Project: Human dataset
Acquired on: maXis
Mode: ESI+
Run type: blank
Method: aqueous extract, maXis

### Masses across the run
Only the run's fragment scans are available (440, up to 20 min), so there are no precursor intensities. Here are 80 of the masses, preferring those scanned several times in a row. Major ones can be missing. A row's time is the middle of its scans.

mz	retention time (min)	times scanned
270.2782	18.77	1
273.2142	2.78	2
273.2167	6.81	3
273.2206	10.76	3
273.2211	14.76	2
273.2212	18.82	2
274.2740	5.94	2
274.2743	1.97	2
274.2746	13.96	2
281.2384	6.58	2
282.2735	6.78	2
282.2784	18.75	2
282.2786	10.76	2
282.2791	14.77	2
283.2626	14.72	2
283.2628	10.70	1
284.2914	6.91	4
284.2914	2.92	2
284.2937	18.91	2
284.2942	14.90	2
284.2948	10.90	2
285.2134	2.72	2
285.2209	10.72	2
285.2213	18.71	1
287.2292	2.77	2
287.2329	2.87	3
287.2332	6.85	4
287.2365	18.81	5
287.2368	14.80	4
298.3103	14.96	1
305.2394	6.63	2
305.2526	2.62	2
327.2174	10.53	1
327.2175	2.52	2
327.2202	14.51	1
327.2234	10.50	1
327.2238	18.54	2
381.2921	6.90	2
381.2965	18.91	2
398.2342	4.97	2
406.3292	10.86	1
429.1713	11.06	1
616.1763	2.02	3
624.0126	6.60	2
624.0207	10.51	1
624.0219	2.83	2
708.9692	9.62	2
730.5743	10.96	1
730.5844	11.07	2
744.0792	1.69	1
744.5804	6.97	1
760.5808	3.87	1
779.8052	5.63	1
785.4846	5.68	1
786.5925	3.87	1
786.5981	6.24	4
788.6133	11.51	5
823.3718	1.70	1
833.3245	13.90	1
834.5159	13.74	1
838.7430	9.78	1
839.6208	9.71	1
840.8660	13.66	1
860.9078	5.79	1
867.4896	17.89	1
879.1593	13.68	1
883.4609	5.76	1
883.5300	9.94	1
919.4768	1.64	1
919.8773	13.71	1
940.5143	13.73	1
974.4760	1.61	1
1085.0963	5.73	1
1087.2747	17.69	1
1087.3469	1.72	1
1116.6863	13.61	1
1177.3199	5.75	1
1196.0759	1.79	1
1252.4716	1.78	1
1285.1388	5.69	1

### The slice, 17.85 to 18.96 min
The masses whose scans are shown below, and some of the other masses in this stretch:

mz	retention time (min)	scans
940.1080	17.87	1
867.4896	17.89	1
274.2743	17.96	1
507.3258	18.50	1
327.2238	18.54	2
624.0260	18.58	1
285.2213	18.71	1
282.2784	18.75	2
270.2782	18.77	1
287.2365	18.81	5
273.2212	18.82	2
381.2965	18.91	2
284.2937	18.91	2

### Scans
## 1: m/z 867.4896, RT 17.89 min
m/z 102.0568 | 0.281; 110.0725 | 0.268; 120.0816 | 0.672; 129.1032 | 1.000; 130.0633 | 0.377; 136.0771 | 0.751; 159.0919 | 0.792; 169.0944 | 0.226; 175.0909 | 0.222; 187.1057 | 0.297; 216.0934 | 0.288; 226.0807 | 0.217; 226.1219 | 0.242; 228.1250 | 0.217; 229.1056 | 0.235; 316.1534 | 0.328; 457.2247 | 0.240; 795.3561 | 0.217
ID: No confident formula. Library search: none.

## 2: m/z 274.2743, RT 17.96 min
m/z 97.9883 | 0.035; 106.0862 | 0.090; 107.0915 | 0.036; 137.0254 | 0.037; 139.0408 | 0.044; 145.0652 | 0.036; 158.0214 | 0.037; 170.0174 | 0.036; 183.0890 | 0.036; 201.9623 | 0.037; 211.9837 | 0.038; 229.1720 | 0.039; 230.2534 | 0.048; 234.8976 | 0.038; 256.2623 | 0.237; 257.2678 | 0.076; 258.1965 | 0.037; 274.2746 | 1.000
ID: Ion formula probably C16H36NO2+.

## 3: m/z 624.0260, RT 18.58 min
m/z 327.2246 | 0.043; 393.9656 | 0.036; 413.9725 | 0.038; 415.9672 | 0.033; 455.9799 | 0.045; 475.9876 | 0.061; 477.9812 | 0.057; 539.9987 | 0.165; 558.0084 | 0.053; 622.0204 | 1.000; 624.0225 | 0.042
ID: Likely inorganic or metal-containing ion. A better scan would help confirm this. (p = 0.54)

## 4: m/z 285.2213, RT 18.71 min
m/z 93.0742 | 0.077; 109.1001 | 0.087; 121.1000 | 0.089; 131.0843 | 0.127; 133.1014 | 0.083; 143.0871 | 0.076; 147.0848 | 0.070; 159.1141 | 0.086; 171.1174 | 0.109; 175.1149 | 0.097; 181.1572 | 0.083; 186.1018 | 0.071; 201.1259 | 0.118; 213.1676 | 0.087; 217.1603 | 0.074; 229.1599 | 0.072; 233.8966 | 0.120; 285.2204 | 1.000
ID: The ion is C20H29O+. (p = 0.97).
Fragment ions:
  m/z 285.2204 C20H29O+ (precursor)
  m/z 229.1599 C16H21O+
  m/z 201.1259 C14H17O+
  m/z 181.1572 C12H21O+
  m/z 171.1174 C13H15+
  m/z 133.1014 C10H13+
  m/z 131.0843 C10H11+
  m/z 121.1000 C9H13+
  m/z 109.1001 C8H13+

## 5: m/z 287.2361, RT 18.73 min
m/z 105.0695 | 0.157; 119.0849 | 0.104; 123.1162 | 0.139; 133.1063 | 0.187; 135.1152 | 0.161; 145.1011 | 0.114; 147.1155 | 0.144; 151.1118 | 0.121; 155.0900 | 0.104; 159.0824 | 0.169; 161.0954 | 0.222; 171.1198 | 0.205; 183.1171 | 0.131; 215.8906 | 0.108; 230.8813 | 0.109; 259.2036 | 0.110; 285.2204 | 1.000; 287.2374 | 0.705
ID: Ion formula probably C20H31O+.

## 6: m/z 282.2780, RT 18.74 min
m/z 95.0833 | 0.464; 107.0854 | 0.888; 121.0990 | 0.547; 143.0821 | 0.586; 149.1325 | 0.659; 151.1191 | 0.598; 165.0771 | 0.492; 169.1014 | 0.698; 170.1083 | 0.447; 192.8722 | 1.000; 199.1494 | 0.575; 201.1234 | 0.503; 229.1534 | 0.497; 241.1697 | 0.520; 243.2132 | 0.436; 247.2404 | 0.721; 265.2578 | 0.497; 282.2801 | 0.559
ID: Ion formula probably C18H36NO+. Some main peaks are unassigned, so the spectrum may be mixed.

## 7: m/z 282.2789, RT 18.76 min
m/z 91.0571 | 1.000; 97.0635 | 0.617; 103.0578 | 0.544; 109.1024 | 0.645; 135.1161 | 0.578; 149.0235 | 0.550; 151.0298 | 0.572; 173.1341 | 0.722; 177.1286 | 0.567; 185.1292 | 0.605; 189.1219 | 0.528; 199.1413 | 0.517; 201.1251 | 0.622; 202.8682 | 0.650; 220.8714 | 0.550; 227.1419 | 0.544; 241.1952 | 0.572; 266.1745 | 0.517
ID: Ion formula probably C18H36NO+. Some main peaks are unassigned, so the spectrum may be mixed.

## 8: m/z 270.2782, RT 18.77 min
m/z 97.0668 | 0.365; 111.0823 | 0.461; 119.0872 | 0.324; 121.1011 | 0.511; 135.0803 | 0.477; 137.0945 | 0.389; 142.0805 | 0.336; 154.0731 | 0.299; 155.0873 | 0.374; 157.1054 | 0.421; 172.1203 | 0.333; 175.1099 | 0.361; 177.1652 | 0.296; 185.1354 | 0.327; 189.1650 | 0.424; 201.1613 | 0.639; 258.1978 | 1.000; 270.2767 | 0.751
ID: No confident formula. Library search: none.

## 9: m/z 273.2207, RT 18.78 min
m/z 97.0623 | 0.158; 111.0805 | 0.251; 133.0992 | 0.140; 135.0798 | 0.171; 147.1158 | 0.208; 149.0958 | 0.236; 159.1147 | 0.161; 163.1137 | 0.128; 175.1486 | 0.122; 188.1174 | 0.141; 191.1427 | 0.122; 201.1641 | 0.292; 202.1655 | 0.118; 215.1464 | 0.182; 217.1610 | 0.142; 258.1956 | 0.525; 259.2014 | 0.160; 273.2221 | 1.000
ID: The ion is C19H29O+.

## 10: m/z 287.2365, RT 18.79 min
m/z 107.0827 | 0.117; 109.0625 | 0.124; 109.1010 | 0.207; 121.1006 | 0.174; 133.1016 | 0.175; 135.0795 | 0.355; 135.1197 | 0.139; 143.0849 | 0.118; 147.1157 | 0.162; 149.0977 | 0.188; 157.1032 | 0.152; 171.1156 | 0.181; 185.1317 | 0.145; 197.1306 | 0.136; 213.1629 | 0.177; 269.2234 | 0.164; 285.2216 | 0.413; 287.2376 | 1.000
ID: The ion is C20H31O+. (p = 1.00). Class: Prenol lipids.
Fragment ions:
  m/z 287.2376 C20H31O+ (precursor)
  m/z 269.2234 C20H29+
  m/z 213.1629 C16H21+
  m/z 185.1317 C14H17+
  m/z 171.1156 C13H15+
  m/z 147.1157 C11H15+
  m/z 143.0849 C11H11+
  m/z 135.0795 C9H11O+
  m/z 133.1016 C10H13+
  m/z 121.1006 C9H13+
  m/z 109.1010 C8H13+

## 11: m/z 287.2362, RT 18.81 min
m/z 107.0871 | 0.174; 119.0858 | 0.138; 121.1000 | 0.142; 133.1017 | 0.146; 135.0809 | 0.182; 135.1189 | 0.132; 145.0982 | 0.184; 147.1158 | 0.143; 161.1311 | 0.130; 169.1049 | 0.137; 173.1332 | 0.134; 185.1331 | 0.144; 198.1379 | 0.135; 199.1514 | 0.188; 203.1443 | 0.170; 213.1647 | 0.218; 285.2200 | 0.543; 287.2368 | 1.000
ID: The ion is C20H31O+.

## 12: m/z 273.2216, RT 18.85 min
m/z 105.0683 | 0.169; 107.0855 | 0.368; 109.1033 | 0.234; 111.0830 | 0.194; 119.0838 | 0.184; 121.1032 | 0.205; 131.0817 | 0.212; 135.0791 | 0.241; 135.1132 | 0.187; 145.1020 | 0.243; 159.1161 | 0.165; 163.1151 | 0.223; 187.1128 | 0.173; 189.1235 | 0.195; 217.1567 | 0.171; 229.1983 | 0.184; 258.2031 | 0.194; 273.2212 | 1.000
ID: Ion formula probably C19H29O+. Some main peaks are unassigned, so the spectrum may be mixed.

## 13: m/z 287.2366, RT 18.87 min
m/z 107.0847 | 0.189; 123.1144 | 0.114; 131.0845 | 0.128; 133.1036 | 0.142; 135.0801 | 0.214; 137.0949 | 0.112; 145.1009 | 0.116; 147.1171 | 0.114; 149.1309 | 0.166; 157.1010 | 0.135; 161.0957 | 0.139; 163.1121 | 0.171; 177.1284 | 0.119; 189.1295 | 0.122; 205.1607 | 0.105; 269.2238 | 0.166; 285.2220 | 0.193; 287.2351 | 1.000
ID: Ion C20H31O+, likely [M+H]+ of C20H30O; structure open. (p = 0.83).
Fragment ions:
  m/z 287.2351 C20H31O+ (precursor)
  m/z 269.2238 C20H29+
  m/z 177.1284 C12H17O+
  m/z 163.1121 C11H15O+
  m/z 161.0957 C11H13O+
  m/z 157.1010 C12H13+
  m/z 149.1309 C11H17+
  m/z 147.1171 C11H15+
  m/z 145.1009 C11H13+
  m/z 137.0949 C9H13O+
  m/z 135.0801 C9H11O+
  m/z 131.0845 C10H11+
  m/z 107.0847 C8H11+

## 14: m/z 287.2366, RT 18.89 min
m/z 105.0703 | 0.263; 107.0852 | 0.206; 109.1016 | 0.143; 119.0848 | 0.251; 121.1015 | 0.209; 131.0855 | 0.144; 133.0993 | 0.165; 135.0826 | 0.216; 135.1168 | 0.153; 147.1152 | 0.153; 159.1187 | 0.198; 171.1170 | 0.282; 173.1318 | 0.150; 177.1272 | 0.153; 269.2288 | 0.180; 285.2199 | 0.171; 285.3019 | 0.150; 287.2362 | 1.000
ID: The ion is C20H31O+. (p = 0.99).
Fragment ions:
  m/z 287.2362 C20H31O+ (precursor)
  m/z 177.1272 C12H17O+
  m/z 173.1318 C13H17+
  m/z 171.1170 C13H15+
  m/z 147.1152 C11H15+
  m/z 135.1168 C10H15+
  m/z 131.0855 C10H11+
  m/z 121.1015 C9H13+
  m/z 119.0848 C9H11+
  m/z 109.1016 C8H13+
  m/z 107.0852 C8H11+
  m/z 105.0703 C8H9+

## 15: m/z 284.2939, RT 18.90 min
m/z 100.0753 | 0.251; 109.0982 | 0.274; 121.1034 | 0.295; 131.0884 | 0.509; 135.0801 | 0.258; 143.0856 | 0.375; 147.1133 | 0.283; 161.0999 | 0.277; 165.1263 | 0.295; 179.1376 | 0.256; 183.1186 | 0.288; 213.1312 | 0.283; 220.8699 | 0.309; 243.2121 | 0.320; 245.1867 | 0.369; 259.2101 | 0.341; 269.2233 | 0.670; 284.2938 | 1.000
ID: Ion formula probably C18H38NO+. Some main peaks are unassigned, so the spectrum may be mixed.

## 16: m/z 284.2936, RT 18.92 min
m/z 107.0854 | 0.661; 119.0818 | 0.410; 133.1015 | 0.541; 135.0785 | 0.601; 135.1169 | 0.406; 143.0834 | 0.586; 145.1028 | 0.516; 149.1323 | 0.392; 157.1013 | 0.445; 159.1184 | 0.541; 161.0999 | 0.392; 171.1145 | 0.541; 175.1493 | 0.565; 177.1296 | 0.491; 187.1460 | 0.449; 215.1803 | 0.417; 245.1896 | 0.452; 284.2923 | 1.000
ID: Ion formula probably C18H38NO+. Some main peaks are unassigned, so the spectrum may be mixed.

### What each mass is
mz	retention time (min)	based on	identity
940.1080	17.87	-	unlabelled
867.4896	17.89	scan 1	unlabelled
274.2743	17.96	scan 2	tentatively C16H36NO2+
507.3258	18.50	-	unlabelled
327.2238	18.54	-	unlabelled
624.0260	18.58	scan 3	probably an inorganic or metal-containing ion
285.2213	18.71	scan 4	C20H29O+
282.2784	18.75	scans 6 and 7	tentatively C18H36NO+ (the spectrum may be mixed)
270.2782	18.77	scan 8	unlabelled
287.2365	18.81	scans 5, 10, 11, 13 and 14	probably C20H30O [M+H]+
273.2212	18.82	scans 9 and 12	probably C19H29O+
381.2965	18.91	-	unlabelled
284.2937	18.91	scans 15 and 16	tentatively C18H38NO+ (the spectrum may be mixed)